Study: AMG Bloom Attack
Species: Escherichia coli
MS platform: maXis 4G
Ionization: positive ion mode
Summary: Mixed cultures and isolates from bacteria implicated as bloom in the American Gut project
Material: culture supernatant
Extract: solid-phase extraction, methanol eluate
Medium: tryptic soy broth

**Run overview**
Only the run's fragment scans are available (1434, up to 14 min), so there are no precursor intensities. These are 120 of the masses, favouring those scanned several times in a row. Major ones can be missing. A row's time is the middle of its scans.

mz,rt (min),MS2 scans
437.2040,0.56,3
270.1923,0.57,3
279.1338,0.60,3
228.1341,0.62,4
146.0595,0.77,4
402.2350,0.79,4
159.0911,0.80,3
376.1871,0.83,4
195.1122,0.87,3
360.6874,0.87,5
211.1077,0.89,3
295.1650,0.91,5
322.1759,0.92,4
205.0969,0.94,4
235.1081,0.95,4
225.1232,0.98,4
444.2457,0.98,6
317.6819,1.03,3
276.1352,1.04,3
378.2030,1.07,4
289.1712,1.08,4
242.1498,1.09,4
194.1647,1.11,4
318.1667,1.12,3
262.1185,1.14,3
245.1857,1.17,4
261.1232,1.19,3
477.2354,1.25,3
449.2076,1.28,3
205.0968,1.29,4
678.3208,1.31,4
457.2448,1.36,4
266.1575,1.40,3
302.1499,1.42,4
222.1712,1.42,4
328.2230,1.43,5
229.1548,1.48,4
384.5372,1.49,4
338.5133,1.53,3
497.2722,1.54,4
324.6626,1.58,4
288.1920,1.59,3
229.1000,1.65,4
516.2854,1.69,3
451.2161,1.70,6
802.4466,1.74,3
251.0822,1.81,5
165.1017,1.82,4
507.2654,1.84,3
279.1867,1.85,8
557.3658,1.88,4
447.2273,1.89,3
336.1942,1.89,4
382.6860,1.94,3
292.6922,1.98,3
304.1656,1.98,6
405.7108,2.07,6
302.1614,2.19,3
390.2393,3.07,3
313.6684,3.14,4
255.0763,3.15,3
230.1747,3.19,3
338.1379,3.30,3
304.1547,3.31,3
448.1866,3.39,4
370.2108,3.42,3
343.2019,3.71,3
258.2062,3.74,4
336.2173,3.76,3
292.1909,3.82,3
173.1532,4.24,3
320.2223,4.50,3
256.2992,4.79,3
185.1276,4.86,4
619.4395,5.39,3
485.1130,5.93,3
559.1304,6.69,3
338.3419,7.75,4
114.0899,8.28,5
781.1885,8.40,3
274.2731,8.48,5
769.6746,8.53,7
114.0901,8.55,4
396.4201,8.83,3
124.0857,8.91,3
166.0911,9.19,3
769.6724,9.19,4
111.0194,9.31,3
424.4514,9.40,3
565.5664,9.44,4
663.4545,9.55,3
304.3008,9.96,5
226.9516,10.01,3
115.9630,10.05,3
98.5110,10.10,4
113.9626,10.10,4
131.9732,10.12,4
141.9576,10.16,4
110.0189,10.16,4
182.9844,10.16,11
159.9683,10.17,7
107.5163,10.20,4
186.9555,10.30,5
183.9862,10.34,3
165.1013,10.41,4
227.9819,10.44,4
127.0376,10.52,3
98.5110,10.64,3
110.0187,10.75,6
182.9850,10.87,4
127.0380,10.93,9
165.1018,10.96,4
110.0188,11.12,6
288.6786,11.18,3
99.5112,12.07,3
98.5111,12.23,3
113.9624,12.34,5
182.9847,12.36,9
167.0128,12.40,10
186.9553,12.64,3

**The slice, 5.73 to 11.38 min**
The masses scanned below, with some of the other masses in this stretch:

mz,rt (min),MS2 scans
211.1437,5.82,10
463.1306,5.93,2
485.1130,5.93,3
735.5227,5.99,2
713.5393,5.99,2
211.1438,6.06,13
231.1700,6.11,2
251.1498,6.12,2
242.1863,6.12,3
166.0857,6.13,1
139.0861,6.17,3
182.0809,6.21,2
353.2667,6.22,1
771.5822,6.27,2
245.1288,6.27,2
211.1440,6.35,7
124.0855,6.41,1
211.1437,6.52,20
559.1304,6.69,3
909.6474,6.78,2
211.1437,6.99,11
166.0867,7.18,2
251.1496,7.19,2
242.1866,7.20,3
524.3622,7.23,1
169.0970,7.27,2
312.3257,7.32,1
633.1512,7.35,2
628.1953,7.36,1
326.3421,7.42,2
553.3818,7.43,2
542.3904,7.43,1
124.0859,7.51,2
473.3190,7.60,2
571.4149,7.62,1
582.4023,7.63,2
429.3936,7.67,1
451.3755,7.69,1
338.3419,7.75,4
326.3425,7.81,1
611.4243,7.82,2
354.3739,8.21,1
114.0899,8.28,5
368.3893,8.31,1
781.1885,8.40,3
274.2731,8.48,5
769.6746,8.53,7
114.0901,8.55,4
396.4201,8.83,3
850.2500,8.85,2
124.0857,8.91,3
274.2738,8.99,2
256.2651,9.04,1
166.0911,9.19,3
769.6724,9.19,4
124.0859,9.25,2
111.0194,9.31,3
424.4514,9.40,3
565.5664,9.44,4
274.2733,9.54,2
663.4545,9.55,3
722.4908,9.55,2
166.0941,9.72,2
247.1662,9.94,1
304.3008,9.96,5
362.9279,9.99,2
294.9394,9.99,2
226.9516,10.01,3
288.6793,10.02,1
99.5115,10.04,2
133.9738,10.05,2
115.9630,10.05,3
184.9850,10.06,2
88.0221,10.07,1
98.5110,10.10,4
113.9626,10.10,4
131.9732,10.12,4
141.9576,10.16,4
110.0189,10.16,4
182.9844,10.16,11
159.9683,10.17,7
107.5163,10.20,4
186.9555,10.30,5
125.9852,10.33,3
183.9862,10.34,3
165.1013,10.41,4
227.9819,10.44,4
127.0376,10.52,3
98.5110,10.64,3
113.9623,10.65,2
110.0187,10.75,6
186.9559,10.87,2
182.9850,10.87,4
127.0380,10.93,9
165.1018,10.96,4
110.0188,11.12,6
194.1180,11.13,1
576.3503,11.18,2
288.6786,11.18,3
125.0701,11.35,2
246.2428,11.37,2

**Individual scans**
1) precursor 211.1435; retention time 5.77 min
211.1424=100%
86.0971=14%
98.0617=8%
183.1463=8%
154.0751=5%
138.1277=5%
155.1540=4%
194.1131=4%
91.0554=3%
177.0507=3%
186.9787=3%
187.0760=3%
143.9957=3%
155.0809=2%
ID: Composition C11H19N2O2+; not identified further.

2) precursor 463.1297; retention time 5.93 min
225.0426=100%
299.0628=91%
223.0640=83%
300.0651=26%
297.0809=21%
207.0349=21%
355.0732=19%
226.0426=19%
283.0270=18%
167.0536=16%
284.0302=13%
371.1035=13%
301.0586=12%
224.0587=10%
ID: Likely siloxane background ion. Estimated probability 0.92.

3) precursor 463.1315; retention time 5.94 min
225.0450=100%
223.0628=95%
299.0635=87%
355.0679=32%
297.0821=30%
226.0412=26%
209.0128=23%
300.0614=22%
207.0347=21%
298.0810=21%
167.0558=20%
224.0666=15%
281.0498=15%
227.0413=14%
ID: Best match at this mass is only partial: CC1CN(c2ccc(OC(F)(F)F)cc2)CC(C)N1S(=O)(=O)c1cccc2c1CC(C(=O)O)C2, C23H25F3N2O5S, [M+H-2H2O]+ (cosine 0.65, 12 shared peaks). No confident formula.

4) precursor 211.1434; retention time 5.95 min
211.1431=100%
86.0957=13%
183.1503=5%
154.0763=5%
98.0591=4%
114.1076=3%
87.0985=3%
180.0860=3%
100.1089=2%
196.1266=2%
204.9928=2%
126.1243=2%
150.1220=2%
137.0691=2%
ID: Likely formula C11H18N2O2 ([M+H]+, ion C11H19N2O2+).

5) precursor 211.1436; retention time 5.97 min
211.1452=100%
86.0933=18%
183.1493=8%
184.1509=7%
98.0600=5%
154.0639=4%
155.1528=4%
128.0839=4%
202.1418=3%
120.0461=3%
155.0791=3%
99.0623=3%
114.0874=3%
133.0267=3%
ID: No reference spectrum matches. No confident formula. Precursor loses C4H8 to 155.0791. Small ions: 155.1528 C9H19N2+, 98.0600 C5H8NO+.

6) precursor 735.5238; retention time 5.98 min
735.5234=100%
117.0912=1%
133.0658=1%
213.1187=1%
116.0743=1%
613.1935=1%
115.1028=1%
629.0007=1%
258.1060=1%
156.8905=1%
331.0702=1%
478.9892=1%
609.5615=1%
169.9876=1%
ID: Ion formula probably C37H76NaO12+. Another ion of the same compound would help confirm this.

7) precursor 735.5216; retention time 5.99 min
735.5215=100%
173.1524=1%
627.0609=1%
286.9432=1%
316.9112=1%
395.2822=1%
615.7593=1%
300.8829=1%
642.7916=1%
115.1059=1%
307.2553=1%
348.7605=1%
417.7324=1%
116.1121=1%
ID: Ion formula probably C37H76NaO12+. Another ion of the same compound would help confirm this.

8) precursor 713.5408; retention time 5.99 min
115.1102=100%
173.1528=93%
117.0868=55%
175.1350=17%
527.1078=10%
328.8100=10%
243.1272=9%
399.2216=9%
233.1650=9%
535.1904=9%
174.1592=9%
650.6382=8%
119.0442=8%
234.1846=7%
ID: Ion formula probably C37H77O12+. Estimated probability 0.84. Class: Organooxygen compounds.
Annotated peaks:
  m/z 399.2216 C17H35O10+
  m/z 173.1528 C10H21O2+
  m/z 115.1102 C7H15O+
Chance of each structure for C37H76O12 [M+H]+:
  CCCCOCC(C)OCC(C)OCC(C)OCC(C)OCC(C)OCC(C)OCC(C)OCC(C)OCC(C)OCC(C)OCC(C)O, p=0.15
  CCCCOC(C)COC(C)COC(C)COC(C)COC(C)COC(C)COC(C)COC(C)COC(C)COC(C)COC(C)CO, p=0.12
  CCCCOCCCOCCCOCCCOCCCOCCCOCCCOCCCOCCCOCCCOCCCOCCCO, p=0.07
  other, p=0.66

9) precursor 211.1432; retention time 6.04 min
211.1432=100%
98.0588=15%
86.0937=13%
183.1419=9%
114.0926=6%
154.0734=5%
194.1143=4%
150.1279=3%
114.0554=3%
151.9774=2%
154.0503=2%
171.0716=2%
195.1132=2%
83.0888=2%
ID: Likely formula C11H18N2O2 ([M+H]+, ion C11H19N2O2+).

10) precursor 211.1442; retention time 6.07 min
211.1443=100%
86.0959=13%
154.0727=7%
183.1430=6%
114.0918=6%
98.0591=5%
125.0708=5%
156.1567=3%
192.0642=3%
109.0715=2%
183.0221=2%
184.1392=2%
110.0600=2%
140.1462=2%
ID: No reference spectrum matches. No confident formula. Small ions: 125.0708 C6H9N2O+, 110.0600 C6H8NO+, 86.0959 C5H12N+.

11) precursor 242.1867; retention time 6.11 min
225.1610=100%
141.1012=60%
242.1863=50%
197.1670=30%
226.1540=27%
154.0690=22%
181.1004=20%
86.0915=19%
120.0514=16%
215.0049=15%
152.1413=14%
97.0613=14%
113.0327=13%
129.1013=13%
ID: Composition C12H24N3O2+; not identified further. A better scan would help confirm this.

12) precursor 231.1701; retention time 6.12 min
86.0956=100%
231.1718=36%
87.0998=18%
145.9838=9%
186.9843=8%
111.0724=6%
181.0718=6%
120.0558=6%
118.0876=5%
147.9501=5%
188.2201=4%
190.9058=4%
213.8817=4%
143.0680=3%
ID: Likely formula C11H22N2O3 ([M+H]+, ion C11H23N2O3+). Estimated probability 0.93. Class: Carboxylic acids and derivatives. A better scan would help confirm this.
Annotated peaks:
  m/z 86.0956 C5H12N+

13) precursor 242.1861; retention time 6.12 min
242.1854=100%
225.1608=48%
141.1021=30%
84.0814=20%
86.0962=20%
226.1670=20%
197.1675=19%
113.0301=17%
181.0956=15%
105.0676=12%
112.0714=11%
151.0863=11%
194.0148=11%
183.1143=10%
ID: Composition C12H24N3O2+; not identified further. A better scan would help confirm this.

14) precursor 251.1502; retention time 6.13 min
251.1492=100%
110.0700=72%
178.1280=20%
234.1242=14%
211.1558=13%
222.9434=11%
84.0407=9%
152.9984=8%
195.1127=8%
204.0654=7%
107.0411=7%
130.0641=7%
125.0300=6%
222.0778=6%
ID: Likely formula C12H18N4O2 ([M+H]+, ion C12H19N4O2+).

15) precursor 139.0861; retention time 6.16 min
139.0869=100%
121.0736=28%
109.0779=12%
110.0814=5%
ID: Composition C7H11N2O+; not identified further. A better scan would help confirm this.

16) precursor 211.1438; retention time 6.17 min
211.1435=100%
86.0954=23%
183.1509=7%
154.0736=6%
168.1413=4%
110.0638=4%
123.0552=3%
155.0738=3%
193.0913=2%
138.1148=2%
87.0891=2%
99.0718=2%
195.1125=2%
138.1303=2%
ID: Likely formula C11H18N2O2 ([M+H]+, ion C11H19N2O2+). Estimated probability 0.88. Class: Carboxylic acids and derivatives.
Annotated peaks:
  m/z 211.1435 C11H19N2O2+ precursor
  m/z 195.1125 C10H15N2O2+ loss of CH4
  m/z 154.0736 C7H10N2O2+•
  m/z 123.0552 C6H7N2O+ loss of C5H12O
  m/z 86.0954 C5H12N+
Chance of each structure for C11H18N2O2 [M+H]+:
  Cyclo(proline-leucine), CC(C)CC1NC(=O)C2CCCN2C1=O, p=0.22
  CCCCC1NC(=O)C2CCCN2C1=O, p=0.07
  other, p=0.71

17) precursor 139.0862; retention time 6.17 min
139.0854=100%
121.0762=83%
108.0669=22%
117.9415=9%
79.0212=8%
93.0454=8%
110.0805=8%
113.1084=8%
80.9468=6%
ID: Likely formula C7H10N2O ([M+H]+, ion C7H11N2O+). Estimated probability 0.71.
Annotated peaks:
  m/z 139.0854 C7H11N2O+ precursor
  m/z 121.0762 C7H9N2+ loss of H2O
  m/z 108.0669 C6H8N2+•
Chance of each structure for C7H10N2O [M+H]+:
  2-(1-ethenylimidazol-4-yl)ethanol, C=Cn1cnc(CCO)c1, p=0.26
  2-(5-amino-2-pyridinyl)ethanol, Nc1ccc(CCO)nc1, p=0.03
  other, p=0.71

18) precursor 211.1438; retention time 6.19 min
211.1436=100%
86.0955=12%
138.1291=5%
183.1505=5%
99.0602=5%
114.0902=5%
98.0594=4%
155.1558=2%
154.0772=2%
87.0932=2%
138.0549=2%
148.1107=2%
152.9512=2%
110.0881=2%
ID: Likely Cyclo(proline-leucine), CC(C)CC1NC(=O)C2CCCN2C1=O or a close isomer (C11H18N2O2, [M+H]+).

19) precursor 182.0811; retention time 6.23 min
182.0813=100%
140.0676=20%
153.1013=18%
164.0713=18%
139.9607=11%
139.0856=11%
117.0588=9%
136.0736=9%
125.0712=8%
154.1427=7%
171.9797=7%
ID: Ion formula probably C9H12NO3+.

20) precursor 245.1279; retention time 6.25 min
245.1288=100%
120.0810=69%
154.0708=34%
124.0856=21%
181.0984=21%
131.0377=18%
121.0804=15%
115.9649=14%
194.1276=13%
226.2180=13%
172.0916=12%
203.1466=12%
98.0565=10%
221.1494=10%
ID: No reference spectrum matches. No confident formula. Small ions: 124.0856 C6H10N3+, 120.0810 C8H10N+.

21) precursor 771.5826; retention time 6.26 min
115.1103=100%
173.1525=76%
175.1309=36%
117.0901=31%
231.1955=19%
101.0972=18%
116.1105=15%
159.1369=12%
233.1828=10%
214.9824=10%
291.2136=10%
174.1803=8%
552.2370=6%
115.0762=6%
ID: Ion formula probably C40H83O13+. Estimated probability 0.82. Class: Organooxygen compounds.
Annotated peaks:
  m/z 291.2136 C15H31O5+
  m/z 175.1309 C9H19O3+
  m/z 173.1525 C10H21O2+
  m/z 159.1369 C9H19O2+
  m/z 117.0901 C6H13O2+
  m/z 115.1103 C7H15O+
Chance of each structure for C40H82O13 [M+H]+:
  CCCCOCC(C)OCC(C)OCC(C)OCC(C)OCC(C)OCC(C)OCC(C)OCC(C)OCC(C)OCC(C)OCC(C)OCC(C)O, p=0.19
  CCCCOC(C)COC(C)COC(C)COC(C)COC(C)COC(C)COC(C)COC(C)COC(C)COC(C)COC(C)COC(C)CO, p=0.14
  CCCCOCCCOCCCOCCCOCCCOCCCOCCCOCCCOCCCOCCCOCCCOCCCOCCCO, p=0.07
  other, p=0.60

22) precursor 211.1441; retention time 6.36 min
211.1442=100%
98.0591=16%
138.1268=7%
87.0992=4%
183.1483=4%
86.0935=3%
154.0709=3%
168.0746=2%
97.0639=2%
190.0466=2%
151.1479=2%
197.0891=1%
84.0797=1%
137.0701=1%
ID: Likely formula C11H18N2O2 ([M+H]+, ion C11H19N2O2+). Estimated probability 0.77.
Annotated peaks:
  m/z 211.1442 C11H19N2O2+ precursor
  m/z 183.1483 C10H19N2O+ loss of CO
  m/z 138.1268 C9H16N+ loss of C2H3NO2
  m/z 137.0701 C7H9N2O+ loss of C4H10O
  m/z 98.0591 C5H8NO+
  m/z 97.0639 C6H9O+
  m/z 84.0797 C5H10N+
Chance of each structure for C11H18N2O2 [M+H]+:
  Cyclo(proline-leucine), CC(C)CC1NC(=O)C2CCCN2C1=O, p=0.13
  CCCCC1NC(=O)C2CCCN2C1=O, p=0.09
  C=CCC1NC(=O)C(C(C)CC)NC1=O (in silico), p=0.03
  other, p=0.75

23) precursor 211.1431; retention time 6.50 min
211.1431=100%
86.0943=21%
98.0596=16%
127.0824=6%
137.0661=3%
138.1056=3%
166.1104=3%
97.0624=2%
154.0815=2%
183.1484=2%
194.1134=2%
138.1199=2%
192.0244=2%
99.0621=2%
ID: Likely formula C11H18N2O2 ([M+H]+, ion C11H19N2O2+).

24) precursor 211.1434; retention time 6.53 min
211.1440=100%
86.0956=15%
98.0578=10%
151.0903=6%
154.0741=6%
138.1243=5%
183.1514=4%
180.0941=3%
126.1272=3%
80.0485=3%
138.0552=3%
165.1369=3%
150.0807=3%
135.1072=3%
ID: [M+H]+ of C11H18N2O2; a weak lead is Cyclo(proline-leucine), CC(C)CC1NC(=O)C2CCCN2C1=O or something close to it.

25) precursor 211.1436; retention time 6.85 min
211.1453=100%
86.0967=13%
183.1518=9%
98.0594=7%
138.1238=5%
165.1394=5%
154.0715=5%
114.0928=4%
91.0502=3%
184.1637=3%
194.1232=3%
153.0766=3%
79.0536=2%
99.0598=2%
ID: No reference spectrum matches. No confident formula. Small ions: 86.0967 C5H12N+, 79.0536 C6H7+.

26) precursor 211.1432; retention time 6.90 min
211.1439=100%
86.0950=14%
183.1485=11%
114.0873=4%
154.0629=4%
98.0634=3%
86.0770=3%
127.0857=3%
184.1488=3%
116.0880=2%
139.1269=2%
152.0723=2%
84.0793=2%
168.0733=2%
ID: Likely formula C11H18N2O2 ([M+H]+, ion C11H19N2O2+). Estimated probability 0.80. Class: Carboxylic acids and derivatives.
Annotated peaks:
  m/z 211.1439 C11H19N2O2+ precursor
  m/z 183.1485 C10H19N2O+ loss of CO
  m/z 127.0857 C6H11N2O+ loss of C5H8O
  m/z 86.0950 C5H12N+
  m/z 84.0793 C5H10N+
Chance of each structure for C11H18N2O2 [M+H]+:
  Cyclo(proline-leucine), CC(C)CC1NC(=O)C2CCCN2C1=O, p=0.32
  CCCCC1NC(=O)C2CCCN2C1=O, p=0.06
  other, p=0.62

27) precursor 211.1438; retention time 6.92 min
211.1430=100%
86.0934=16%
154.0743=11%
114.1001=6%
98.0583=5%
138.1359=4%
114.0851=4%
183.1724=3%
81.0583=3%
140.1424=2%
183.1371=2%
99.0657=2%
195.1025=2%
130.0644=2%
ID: Likely formula C11H18N2O2 ([M+H]+, ion C11H19N2O2+).

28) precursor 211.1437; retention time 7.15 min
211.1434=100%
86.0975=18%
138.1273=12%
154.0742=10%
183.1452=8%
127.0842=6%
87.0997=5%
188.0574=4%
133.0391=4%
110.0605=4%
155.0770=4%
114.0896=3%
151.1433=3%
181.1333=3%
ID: Composition C11H19N2O2+; not identified further.

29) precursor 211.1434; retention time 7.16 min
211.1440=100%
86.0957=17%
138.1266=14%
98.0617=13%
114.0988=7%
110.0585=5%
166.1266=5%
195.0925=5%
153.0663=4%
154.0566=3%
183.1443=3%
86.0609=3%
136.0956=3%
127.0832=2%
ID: [M+H]+ of C11H18N2O2; a weak lead is Cyclo(proline-leucine), CC(C)CC1NC(=O)C2CCCN2C1=O or something close to it.

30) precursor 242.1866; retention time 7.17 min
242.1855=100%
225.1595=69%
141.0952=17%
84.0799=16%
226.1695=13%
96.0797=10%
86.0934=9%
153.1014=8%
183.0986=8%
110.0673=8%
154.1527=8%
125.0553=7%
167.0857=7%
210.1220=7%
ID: Ion formula probably C12H24N3O2+. Estimated probability 0.63.
Annotated peaks:
  m/z 242.1855 C12H24N3O2+ precursor
  m/z 225.1595 C12H21N2O2+ loss of NH3
  m/z 153.1014 C8H13N2O+ loss of C4H11NO
  m/z 96.0797 C6H10N+
  m/z 84.0799 C5H10N+

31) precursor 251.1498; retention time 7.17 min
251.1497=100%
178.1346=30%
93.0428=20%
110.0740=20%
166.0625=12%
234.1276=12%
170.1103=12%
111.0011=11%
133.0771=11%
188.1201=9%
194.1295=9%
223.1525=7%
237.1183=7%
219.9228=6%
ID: Ion formula probably C12H19N4O2+. A better scan would help confirm this.

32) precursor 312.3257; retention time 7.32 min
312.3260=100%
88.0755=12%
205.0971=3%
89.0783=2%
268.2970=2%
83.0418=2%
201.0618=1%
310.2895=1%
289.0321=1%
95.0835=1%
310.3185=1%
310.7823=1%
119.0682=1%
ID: Composition C20H42NO+; not identified further. Estimated probability 0.92.
Annotated peaks:
  m/z 312.3260 C20H42NO+ precursor
  m/z 268.2970 C18H38N+ loss of C2H4O
  m/z 88.0755 C4H10NO+
Chance of each structure for C20H41NO [M+H]+:
  4-hexadecylmorpholine, CCCCCCCCCCCCCCCCN1CCOCC1, p=0.09
  Icosanamide, CCCCCCCCCCCCCCCCCCCC(N)=O, p=0.07
  other, p=0.84

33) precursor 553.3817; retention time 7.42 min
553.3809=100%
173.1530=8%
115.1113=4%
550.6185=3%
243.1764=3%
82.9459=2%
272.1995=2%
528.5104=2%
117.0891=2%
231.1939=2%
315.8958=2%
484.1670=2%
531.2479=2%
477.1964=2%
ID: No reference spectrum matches. No confident formula. Small ions: 173.1530 C10H21O2+, 115.1113 C7H15O+.

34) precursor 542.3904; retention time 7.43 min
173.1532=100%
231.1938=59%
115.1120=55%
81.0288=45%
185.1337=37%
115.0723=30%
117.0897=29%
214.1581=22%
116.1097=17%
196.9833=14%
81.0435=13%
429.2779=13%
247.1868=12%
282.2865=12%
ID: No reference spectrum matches. No confident formula. Small ions: 173.1532 C10H21O2+, 81.0435 C4H5N2+.

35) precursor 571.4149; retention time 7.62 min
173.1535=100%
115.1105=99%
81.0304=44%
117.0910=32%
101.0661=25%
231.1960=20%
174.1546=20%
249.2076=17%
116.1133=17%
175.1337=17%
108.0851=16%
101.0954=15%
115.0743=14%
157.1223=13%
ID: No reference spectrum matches. No confident formula. Small ions: 173.1535 C10H21O2+, 157.1223 C9H17O2+, 117.0910 C6H13O2+.

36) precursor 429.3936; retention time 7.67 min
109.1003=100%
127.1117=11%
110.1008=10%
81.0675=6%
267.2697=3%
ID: Composition C26H53O4+; not identified further. Another ion of the same compound would help confirm this. Estimated probability 0.91.
Annotated peaks:
  m/z 127.1117 C8H15O+
  m/z 109.1003 C8H13+

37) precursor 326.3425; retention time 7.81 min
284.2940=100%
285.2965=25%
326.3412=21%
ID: Likely formula C21H43NO ([M+H]+, ion C21H44NO+). Estimated probability 0.97. Class: Fatty Acyls.
Annotated peaks:
  m/z 326.3412 C21H44NO+ precursor
  m/z 284.2940 C18H38NO+ loss of C3H6
Chance of each structure for C21H43NO [M+H]+:
  N-propan-2-yloctadecanamide, CCCCCCCCCCCCCCCCCC(=O)NC(C)C, p=0.33
  16-methyl-N-propan-2-ylheptadecanamide, CC(C)CCCCCCCCCCCCCCC(=O)NC(C)C, p=0.03
  other, p=0.64

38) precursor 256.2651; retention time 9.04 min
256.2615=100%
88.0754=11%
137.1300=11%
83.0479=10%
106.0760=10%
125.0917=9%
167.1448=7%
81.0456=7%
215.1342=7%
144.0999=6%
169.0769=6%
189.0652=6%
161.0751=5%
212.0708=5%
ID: Ion formula probably C16H34NO+. A better scan would help confirm this.

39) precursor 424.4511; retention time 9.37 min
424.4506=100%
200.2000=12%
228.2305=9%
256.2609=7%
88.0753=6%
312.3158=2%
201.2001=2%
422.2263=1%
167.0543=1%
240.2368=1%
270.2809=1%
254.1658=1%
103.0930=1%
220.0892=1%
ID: Likely formula C28H57NO ([M+H]+, ion C28H58NO+). Estimated probability 0.91. Class: Fatty Acyls.
Annotated peaks:
  m/z 424.4506 C28H58NO+ precursor
  m/z 256.2609 C16H34NO+
  m/z 228.2305 C14H30NO+
  m/z 200.2000 C12H26NO+
  m/z 88.0753 C4H10NO+
Chance of each structure for C28H57NO [M+H]+:
  N-dodecylhexadecanamide, CCCCCCCCCCCCCCCC(=O)NCCCCCCCCCCCC, p=0.29
  N-hexadecyldodecanamide, CCCCCCCCCCCCCCCCNC(=O)CCCCCCCCCCC, p=0.26
  N-tetradecyltetradecanamide, CCCCCCCCCCCCCCNC(=O)CCCCCCCCCCCCC, p=0.12
  other, p=0.33

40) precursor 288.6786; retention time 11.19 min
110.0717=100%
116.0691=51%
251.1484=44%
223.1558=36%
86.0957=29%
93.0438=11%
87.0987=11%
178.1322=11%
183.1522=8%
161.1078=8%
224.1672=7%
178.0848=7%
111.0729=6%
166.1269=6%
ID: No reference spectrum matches. No confident formula. Small ions: 86.0957 C5H12N+.

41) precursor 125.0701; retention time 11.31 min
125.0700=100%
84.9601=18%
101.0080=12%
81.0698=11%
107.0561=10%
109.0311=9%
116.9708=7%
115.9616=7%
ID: Ion formula probably C6H9N2O+. A better scan would help confirm this.

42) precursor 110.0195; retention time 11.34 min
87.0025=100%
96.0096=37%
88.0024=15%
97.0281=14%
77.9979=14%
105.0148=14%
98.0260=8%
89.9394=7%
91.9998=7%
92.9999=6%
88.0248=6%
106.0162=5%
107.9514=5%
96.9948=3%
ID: Likely inorganic or metal-containing ion. A better scan would help confirm this. Estimated probability 0.90.

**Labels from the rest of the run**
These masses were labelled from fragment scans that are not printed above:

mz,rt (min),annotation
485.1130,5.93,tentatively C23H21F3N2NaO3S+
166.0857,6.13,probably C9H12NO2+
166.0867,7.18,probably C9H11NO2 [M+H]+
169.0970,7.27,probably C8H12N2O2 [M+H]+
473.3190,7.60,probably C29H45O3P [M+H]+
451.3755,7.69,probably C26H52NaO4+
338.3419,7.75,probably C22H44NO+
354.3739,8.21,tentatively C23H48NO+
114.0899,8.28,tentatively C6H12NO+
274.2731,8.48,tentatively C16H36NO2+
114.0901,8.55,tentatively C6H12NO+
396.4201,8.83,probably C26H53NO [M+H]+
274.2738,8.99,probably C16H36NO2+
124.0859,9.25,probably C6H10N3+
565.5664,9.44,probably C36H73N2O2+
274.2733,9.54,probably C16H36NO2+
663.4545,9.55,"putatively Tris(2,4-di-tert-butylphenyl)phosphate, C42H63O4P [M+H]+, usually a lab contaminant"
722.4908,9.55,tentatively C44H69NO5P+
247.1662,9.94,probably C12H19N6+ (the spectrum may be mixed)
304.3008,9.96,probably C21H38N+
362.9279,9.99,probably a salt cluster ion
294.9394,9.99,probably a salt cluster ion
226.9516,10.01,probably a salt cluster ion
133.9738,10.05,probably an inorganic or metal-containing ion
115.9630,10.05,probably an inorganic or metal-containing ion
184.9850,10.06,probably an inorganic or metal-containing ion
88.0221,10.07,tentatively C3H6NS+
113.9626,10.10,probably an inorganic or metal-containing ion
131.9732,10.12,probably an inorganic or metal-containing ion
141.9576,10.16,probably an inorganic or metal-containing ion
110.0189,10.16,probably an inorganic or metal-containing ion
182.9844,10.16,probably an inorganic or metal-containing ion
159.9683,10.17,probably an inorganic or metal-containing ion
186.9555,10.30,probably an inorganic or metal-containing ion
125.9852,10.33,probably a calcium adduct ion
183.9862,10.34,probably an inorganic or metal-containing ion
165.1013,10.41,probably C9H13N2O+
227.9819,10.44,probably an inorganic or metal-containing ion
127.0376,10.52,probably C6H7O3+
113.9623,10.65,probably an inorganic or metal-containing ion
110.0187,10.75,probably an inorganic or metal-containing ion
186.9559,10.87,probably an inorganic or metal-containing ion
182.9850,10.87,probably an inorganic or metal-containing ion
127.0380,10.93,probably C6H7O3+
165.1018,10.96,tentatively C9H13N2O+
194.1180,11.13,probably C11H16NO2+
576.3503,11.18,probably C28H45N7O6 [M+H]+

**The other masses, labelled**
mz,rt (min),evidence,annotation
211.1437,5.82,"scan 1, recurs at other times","probably C11H19N2O2+ (perhaps background, or a peak's tail)"
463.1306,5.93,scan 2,probably a siloxane background ion
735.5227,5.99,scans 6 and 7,tentatively C37H76NaO12+
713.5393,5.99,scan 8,tentatively C37H77O12+
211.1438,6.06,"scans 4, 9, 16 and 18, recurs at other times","likely Cyclo(proline-leucine) or an isomer, C11H18N2O2 [M+H]+ (perhaps background, or a peak's tail)"
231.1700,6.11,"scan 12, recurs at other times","probably C11H22N2O3 [M+H]+ (perhaps background, or a peak's tail)"
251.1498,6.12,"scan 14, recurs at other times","probably C12H18N4O2 [M+H]+ (perhaps background, or a peak's tail)"
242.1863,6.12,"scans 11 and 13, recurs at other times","probably C12H24N3O2+ (perhaps background, or a peak's tail)"
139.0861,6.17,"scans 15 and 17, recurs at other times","probably C7H10N2O [M+H]+ (perhaps background, or a peak's tail)"
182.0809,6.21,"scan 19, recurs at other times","tentatively C9H12NO3+ (perhaps background, or a peak's tail)"
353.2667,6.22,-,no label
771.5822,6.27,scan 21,tentatively C40H83O13+
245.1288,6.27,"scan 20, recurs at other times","no label (perhaps background, or a peak's tail)"
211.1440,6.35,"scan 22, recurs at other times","probably C11H18N2O2 [M+H]+ (perhaps background, or a peak's tail)"
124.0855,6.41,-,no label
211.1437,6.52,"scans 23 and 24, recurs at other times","tentatively Cyclo(proline-leucine) or an isomer, C11H18N2O2 [M+H]+ (perhaps background, or a peak's tail)"
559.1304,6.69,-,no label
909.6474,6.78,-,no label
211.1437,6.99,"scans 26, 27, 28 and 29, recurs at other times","tentatively Cyclo(proline-leucine) or an isomer, C11H18N2O2 [M+H]+ (perhaps background, or a peak's tail)"
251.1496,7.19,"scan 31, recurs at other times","tentatively C12H19N4O2+ (perhaps background, or a peak's tail)"
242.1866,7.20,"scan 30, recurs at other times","tentatively C12H24N3O2+ (perhaps background, or a peak's tail)"
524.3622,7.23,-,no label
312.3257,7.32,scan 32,C20H42NO+
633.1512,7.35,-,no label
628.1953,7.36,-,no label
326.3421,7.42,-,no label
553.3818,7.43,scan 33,no label
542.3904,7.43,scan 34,no label
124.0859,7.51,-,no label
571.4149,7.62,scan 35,no label
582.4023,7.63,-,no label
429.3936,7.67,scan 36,probably C26H53O4+
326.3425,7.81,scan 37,probably C21H43NO [M+H]+
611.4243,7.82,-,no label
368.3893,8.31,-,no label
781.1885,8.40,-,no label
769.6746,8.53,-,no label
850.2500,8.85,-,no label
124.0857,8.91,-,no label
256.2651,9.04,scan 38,tentatively C16H34NO+
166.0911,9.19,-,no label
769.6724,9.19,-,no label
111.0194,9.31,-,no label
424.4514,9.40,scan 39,probably C28H57NO [M+H]+
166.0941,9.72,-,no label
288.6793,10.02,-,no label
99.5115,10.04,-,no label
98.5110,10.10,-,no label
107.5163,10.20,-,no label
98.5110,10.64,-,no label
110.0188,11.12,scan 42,probably an inorganic or metal-containing ion
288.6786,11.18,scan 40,no label
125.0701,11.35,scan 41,tentatively C6H9N2O+
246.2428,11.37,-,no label